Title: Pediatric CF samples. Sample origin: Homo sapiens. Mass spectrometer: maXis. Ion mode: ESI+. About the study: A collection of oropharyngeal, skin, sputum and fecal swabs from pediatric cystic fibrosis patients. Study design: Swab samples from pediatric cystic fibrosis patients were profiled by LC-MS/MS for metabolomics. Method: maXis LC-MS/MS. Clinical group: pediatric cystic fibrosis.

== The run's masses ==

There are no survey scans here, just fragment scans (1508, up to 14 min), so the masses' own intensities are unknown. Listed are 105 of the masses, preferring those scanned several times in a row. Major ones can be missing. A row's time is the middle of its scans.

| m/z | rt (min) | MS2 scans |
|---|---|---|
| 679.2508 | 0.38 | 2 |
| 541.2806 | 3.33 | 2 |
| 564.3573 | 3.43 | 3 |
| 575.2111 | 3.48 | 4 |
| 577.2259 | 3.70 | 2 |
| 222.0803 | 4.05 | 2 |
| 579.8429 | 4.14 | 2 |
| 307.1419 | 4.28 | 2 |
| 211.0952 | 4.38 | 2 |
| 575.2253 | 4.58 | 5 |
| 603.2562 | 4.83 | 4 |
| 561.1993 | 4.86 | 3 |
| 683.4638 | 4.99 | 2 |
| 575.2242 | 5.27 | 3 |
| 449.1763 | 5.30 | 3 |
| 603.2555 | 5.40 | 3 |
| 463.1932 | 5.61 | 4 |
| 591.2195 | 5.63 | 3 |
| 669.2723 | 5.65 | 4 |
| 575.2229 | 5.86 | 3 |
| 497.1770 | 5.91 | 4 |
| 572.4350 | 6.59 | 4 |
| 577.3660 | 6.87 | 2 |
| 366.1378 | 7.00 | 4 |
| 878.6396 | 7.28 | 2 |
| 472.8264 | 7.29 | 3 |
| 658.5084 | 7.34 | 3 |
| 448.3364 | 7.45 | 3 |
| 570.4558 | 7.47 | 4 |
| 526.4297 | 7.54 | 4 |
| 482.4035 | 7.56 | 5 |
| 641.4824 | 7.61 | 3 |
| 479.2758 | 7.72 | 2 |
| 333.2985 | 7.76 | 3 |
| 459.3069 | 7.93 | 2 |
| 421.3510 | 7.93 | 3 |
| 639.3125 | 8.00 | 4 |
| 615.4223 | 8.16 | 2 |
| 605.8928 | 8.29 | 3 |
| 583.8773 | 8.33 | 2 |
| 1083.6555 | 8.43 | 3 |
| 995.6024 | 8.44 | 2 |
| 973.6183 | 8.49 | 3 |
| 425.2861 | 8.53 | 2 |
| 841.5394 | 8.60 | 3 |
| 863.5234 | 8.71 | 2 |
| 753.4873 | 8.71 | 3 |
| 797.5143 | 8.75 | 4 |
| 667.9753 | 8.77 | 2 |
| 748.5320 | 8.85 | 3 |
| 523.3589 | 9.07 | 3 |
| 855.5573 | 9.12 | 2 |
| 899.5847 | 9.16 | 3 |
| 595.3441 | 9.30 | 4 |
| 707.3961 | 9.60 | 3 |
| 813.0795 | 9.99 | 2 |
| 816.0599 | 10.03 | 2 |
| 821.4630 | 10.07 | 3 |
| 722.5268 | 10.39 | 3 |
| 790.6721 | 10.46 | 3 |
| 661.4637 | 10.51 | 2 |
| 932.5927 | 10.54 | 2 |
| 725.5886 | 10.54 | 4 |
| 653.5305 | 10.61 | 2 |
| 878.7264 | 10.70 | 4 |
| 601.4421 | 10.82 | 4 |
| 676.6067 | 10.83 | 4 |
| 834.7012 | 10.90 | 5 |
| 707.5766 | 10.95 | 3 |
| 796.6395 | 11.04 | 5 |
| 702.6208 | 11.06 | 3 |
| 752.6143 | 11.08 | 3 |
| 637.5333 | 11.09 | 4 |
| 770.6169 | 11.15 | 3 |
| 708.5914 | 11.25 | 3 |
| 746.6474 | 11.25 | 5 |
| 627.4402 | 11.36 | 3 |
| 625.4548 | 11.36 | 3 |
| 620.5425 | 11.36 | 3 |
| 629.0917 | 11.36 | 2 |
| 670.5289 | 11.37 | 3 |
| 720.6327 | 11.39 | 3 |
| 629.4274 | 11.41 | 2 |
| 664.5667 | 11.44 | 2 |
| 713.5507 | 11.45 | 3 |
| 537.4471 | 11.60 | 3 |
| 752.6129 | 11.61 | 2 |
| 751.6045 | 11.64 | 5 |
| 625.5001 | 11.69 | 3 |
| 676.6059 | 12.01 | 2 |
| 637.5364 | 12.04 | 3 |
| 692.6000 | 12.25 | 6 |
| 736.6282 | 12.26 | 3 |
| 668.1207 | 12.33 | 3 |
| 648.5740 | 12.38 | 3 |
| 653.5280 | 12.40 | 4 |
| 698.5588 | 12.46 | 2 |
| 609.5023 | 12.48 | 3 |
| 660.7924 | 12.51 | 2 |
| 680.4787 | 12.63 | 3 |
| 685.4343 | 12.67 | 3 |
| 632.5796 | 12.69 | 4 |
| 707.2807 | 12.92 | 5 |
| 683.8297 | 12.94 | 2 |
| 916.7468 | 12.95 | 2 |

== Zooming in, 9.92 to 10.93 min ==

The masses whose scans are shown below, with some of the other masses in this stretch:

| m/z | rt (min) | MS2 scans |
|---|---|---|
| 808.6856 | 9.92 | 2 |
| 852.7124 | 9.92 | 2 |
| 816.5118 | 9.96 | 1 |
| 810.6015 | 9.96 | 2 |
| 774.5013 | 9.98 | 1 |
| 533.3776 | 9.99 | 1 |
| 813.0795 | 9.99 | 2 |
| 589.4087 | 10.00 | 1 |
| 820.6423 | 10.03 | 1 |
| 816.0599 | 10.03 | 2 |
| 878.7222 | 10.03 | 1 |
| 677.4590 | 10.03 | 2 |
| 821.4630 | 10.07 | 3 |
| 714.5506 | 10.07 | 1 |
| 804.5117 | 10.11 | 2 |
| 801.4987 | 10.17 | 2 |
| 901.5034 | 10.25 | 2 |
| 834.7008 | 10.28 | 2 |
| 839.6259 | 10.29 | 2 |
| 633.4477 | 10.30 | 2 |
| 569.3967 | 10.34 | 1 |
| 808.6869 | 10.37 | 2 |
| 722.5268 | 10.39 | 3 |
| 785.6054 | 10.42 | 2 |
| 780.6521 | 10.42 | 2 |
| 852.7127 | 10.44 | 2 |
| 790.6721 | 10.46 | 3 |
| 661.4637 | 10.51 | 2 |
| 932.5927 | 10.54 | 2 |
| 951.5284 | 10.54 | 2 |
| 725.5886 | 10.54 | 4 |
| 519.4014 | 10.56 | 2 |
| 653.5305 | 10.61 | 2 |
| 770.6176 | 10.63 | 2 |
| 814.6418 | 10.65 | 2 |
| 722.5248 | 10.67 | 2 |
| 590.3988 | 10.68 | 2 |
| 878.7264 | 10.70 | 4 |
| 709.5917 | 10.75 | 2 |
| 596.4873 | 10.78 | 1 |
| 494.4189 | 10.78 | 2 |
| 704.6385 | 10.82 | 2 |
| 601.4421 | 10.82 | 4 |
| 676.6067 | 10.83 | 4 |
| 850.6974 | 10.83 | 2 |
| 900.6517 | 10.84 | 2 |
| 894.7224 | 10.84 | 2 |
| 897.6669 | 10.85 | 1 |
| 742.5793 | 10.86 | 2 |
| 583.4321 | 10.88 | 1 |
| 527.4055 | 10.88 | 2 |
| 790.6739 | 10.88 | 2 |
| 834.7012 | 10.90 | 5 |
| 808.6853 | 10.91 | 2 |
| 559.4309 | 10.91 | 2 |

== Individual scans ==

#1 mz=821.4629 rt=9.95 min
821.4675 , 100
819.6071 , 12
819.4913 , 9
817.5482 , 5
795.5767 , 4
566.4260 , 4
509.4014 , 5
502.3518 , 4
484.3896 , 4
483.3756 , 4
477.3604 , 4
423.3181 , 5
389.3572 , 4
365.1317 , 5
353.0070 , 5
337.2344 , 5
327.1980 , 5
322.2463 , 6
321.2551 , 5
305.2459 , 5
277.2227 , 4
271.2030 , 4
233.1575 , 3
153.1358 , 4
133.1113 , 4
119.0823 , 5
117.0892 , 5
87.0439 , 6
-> Best ion formula, uncertain: C42H70NaO14+. This scan alone may not settle the call.

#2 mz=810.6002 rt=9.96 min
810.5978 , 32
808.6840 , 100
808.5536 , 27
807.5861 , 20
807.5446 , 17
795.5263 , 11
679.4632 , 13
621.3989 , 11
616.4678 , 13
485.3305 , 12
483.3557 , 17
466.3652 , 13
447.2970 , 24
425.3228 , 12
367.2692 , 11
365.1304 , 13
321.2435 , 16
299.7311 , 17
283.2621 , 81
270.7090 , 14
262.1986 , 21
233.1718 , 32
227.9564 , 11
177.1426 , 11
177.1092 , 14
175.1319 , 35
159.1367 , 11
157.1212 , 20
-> Best ion formula, uncertain: C46H85NO8P+. This scan alone may not settle the call.

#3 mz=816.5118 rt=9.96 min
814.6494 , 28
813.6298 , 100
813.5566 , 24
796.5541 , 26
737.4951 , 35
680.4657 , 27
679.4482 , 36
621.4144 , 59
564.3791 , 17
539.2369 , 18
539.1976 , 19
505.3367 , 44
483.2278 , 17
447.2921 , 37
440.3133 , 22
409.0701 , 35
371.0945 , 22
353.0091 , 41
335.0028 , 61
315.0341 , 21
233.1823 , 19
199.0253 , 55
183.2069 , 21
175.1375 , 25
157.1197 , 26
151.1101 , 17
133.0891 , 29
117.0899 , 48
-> Best ion formula, uncertain: C42H74NO14+. This scan alone may not settle the call.

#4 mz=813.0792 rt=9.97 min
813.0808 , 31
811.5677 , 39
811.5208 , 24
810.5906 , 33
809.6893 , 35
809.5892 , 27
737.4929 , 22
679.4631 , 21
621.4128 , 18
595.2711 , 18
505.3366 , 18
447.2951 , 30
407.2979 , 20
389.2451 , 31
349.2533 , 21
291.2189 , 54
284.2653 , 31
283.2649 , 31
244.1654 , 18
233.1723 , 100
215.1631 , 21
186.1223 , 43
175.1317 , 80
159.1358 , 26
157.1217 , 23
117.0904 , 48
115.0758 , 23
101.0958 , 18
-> Fragments with one fitting formula: 115.0758 C6H11O2+, 101.0958 C6H13O+.

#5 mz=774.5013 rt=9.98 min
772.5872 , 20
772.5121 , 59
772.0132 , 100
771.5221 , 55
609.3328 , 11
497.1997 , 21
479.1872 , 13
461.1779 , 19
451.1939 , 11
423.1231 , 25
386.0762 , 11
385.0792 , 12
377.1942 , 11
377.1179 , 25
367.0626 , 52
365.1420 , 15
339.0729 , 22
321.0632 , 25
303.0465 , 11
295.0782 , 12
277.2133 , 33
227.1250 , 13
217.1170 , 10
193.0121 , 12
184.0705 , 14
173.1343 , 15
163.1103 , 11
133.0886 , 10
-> Best ion formula, uncertain: C44H73NO8P+. This scan alone may not settle the call.

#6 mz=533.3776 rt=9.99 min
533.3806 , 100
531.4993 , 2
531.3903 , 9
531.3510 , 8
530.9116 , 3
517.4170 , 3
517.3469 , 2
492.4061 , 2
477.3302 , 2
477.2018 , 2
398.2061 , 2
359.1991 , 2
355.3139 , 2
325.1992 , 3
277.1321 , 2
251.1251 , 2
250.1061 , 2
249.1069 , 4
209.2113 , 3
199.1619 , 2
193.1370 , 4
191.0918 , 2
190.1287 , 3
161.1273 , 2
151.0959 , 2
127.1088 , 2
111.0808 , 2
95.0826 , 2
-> Best ion formula, uncertain: C30H54NaO6+. This ion alone may not settle the call.

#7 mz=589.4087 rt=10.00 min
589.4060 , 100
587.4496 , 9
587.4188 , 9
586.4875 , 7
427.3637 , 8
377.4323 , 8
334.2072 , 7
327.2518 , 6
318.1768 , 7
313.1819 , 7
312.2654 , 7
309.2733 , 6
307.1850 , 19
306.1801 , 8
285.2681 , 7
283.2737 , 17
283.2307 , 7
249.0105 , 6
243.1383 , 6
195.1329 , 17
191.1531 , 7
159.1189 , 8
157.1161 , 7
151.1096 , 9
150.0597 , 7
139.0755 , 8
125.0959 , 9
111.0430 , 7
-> Best ion formula, uncertain: C35H57O7+. This scan alone may not settle the call.

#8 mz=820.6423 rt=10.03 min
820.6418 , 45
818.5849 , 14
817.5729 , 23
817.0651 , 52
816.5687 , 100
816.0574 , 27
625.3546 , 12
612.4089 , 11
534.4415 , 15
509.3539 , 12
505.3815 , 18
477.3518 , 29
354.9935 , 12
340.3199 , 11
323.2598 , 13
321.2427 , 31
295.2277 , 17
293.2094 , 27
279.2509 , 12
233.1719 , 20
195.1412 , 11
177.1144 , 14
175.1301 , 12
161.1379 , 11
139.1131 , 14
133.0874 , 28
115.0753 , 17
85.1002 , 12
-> Fragments with one fitting formula: 115.0753 C6H11O2+, 85.1002 C6H13+.

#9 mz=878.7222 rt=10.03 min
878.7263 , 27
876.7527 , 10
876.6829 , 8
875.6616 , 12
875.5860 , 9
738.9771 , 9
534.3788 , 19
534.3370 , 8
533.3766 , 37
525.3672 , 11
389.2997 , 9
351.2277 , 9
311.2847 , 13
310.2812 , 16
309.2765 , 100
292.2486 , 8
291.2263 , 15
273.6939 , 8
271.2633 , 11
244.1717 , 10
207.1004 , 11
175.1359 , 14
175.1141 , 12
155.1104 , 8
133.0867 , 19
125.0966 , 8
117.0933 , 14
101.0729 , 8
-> Best ion formula, uncertain: C56H96NO6+.

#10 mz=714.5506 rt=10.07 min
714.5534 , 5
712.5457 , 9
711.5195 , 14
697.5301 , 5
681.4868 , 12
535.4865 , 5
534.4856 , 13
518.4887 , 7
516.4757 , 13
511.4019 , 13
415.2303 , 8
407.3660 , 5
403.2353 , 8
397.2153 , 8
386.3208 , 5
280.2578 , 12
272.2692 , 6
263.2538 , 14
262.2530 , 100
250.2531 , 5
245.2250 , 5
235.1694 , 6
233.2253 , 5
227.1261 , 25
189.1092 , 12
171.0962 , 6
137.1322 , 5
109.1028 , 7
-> Probably HexCer 34:2;O3, C40H75NO9, as [M+H]+. This scan alone may not settle the call.
Peak formulas, by exact mass:
  137.1322 C10H17+
  227.1261 C12H19O4+
  233.2253 C17H29+
  235.1694 C15H23O2+
  245.2250 C18H29+
  250.2531 C17H32N+
  262.2530 C18H32N+
  415.2303 C21H35O8+
  516.4757 C34H62NO2+ loss of C6H14O7
  534.4856 C34H64NO3+ loss of C6H12O6
  714.5534 C40H76NO9+ (precursor)

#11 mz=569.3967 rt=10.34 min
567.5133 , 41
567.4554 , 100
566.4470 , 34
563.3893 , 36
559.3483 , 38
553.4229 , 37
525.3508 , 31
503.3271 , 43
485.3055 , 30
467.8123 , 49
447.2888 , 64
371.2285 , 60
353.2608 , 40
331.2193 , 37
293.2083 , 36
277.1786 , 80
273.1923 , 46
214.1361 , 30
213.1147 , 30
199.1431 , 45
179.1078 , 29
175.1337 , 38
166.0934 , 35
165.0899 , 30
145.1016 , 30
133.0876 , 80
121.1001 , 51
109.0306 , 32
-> Fragments with one fitting formula: 121.1001 C9H13+.

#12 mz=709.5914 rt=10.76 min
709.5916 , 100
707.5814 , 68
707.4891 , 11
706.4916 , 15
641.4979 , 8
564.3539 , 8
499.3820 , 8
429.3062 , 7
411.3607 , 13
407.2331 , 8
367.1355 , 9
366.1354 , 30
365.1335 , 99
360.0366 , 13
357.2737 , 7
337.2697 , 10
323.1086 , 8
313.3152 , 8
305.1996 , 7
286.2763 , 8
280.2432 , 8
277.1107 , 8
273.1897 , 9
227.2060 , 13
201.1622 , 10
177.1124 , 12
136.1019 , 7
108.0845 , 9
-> Unknown.

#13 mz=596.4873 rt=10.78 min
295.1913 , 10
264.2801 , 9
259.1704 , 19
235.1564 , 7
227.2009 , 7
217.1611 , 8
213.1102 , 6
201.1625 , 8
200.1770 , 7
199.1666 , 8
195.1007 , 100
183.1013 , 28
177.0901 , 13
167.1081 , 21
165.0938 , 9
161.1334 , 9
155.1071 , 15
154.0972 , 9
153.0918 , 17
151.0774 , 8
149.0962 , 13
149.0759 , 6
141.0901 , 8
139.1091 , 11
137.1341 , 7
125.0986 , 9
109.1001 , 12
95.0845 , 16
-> C35H66NO6+; most likely C35H62O6 as [M+NH4]+. No structure assigned. This scan alone may not settle the call.
Peak formulas, by exact mass:
  95.0845 C7H11+
  109.1001 C8H13+
  141.0901 C8H13O2+
  149.0962 C10H13O+
  155.1071 C9H15O2+
  177.0901 C11H13O2+
  183.1013 C10H15O3+
  195.1007 C11H15O3+
  201.1625 C15H21+
  227.2009 C14H27O2+
  295.1913 C20H25NO+•

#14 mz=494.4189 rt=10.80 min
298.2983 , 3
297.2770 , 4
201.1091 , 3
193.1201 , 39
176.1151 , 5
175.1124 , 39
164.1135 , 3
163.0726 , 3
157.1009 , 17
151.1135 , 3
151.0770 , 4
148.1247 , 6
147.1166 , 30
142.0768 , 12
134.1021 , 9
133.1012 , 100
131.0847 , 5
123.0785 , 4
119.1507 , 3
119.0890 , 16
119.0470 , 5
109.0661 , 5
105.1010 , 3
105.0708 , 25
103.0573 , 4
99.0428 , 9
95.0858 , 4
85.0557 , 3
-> Best ion formula, uncertain: C30H56NO4+. This ion alone may not settle the call.
Peak formulas, by exact mass:
  99.0428 C5H7O2+
  131.0847 C10H11+
  133.1012 C10H13+
  142.0768 C11H10+•
  147.1166 C11H15+
  157.1009 C12H13+
  297.2770 C19H37O2+ loss of C11H19NO2

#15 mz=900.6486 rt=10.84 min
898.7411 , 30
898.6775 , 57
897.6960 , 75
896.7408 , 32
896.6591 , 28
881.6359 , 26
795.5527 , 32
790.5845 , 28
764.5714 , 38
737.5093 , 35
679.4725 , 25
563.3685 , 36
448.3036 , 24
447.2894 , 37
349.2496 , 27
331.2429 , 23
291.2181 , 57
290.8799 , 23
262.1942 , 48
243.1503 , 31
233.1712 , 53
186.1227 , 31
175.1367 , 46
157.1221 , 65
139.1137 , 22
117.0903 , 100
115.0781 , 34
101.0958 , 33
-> Fragments with one fitting formula: 157.1221 C9H17O2+, 101.0958 C6H13O+.

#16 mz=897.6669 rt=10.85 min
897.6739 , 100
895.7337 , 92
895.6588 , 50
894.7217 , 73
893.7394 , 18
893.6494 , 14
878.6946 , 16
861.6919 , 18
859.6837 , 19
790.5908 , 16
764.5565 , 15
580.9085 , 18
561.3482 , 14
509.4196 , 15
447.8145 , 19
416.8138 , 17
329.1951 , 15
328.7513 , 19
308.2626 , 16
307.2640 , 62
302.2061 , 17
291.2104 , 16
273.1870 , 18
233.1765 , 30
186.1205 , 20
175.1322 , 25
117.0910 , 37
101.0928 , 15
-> Neutral losses: HCl to 861.6919. Fragments with one fitting formula: 117.0910 C6H13O2+.

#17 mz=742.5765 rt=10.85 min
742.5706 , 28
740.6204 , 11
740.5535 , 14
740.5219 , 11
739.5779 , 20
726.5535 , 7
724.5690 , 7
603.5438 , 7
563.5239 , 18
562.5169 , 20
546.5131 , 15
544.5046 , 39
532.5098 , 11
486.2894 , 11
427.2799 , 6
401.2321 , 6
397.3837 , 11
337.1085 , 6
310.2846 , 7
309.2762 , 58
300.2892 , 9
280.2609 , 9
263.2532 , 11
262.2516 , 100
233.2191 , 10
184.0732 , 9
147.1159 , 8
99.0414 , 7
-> Tentatively the lipid HexCer 36:2;O3 (C42H79NO9, [M+H]+). This scan alone may not settle the call.
Peak formulas, by exact mass:
  147.1159 C11H15+
  262.2516 C18H32N+
  300.2892 C18H38NO2+
  397.3837 C29H49+
  401.2321 C24H33O5+
  532.5098 C35H66NO2+
  546.5131 C40H66+•
  562.5169 C36H68NO3+ loss of C6H12O6
  724.5690 C42H78NO8+ loss of H2O

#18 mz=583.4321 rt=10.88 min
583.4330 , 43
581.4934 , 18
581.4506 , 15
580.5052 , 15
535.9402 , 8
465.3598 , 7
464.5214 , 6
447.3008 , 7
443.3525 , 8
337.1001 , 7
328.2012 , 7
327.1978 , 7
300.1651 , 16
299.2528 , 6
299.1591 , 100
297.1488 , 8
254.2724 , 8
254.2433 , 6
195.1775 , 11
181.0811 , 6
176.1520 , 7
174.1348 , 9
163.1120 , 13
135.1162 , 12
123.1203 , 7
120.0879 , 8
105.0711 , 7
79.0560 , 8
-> Best ion formula, uncertain: C37H59O5+. This scan alone may not settle the call. Some main peaks are unassigned, so the spectrum may be mixed.

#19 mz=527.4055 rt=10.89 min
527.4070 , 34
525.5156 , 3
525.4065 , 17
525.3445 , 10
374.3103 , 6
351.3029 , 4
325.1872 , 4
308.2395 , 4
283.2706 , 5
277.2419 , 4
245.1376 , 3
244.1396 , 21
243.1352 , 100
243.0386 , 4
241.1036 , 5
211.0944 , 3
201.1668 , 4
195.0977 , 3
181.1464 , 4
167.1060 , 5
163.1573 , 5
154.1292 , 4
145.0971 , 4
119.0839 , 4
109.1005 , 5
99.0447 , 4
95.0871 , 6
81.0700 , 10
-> Best ion formula, uncertain: C32H56NaO4+. This ion alone may not settle the call.
Peak formulas, by exact mass:
  81.0700 C6H9+
  99.0447 C5H7O2+
  109.1005 C8H13+
  167.1060 C10H15O2+
  243.1352 C14H20NaO2+
  527.4070 C32H56NaO4+ (precursor)

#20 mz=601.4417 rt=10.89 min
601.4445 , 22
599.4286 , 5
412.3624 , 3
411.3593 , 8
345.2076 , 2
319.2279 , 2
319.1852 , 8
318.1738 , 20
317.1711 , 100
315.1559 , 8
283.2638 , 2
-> Elutes with scan 13, and the two masses fit one molecule, C35H62O6, as [M+NH4]+ there and [M+Na]+ here. Without that clue: Best ion formula, uncertain: C37H61O6+. This scan alone may not settle the call. Some main peaks are unassigned, so the spectrum may be mixed.

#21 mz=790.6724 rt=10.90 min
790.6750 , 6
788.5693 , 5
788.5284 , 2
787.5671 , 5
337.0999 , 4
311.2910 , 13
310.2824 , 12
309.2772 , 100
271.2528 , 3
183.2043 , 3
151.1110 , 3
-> Best ion formula, uncertain: C45H92NO9+.
Peak formulas, by exact mass:
  309.2772 C20H37O2+
  790.6750 C45H92NO9+ (precursor)
Candidates for C45H88O9 [M+NH4]+, with the chance of each:
  CCCCCCCCC=CCCCCCCCC(=O)OCCOCCOCCOCCOCCOCCOCCOCCCCCCCCCCCCC (in silico), p=0.13
  other, p=0.87

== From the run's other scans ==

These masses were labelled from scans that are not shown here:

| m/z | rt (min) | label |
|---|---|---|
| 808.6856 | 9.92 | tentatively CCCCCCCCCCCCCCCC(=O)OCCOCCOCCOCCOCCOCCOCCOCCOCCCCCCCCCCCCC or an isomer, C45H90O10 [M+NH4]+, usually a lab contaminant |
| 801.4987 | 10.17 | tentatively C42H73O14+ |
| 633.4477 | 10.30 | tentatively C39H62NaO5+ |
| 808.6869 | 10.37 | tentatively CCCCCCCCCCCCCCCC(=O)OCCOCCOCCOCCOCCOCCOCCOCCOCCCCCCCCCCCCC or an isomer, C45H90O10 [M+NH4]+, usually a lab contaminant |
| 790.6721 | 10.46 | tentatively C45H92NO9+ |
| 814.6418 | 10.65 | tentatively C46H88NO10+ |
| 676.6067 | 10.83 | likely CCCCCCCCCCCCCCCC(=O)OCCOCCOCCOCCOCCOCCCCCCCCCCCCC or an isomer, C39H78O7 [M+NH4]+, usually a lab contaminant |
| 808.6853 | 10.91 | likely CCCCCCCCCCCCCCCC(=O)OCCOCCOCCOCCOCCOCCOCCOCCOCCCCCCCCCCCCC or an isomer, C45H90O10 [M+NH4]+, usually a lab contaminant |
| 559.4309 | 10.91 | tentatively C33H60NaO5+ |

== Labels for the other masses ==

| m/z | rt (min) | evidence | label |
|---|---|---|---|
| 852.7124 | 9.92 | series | probably an ethoxylated polymer, one of a series 44.026 Da apart in neutral mass |
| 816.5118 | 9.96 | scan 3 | tentatively C42H74NO14+ |
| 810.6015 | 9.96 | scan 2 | tentatively C46H85NO8P+ |
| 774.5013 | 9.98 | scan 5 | tentatively C44H73NO8P+ |
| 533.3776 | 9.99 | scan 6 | tentatively C30H54NaO6+ |
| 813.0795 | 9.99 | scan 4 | no label |
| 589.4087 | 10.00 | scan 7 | tentatively C35H57O7+ |
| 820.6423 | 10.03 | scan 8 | no label |
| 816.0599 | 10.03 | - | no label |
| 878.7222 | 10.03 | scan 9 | tentatively C56H96NO6+ |
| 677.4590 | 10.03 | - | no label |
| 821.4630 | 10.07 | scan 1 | tentatively C42H70NaO14+ |
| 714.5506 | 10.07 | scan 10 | likely HexCer 34:2;O3, C40H75NO9 [M+H]+ |
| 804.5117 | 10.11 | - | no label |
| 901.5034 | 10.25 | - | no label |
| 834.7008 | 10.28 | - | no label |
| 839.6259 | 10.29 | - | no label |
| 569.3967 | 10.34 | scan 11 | no label |
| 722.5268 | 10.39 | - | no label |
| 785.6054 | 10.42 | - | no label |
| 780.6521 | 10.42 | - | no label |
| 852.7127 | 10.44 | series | probably an ethoxylated polymer, one of a series 44.026 Da apart in neutral mass |
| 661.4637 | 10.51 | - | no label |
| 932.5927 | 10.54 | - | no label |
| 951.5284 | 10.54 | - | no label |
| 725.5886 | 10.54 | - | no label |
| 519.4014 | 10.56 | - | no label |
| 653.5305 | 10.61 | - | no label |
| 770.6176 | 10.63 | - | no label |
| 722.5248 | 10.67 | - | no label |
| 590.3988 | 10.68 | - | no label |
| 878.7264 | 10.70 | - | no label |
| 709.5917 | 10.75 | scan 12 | no label |
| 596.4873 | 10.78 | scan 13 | probably C35H62O6 [M+NH4]+ |
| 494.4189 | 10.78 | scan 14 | tentatively C30H56NO4+ |
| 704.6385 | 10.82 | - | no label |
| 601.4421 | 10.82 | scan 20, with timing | tentatively C37H61O6+ (the spectrum may be mixed), though it may just be [M+Na]+ of the molecule that gives 596.4873 (C35H62O6) |
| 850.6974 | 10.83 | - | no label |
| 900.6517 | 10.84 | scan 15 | no label |
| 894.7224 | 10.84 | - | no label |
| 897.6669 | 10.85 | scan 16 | no label |
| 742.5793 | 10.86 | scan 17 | tentatively HexCer 36:2;O3, C42H79NO9 [M+H]+ |
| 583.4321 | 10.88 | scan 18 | tentatively C37H59O5+ (the spectrum may be mixed) |
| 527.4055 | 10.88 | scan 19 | tentatively C32H56NaO4+ |
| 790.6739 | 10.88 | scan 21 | tentatively C45H92NO9+ |
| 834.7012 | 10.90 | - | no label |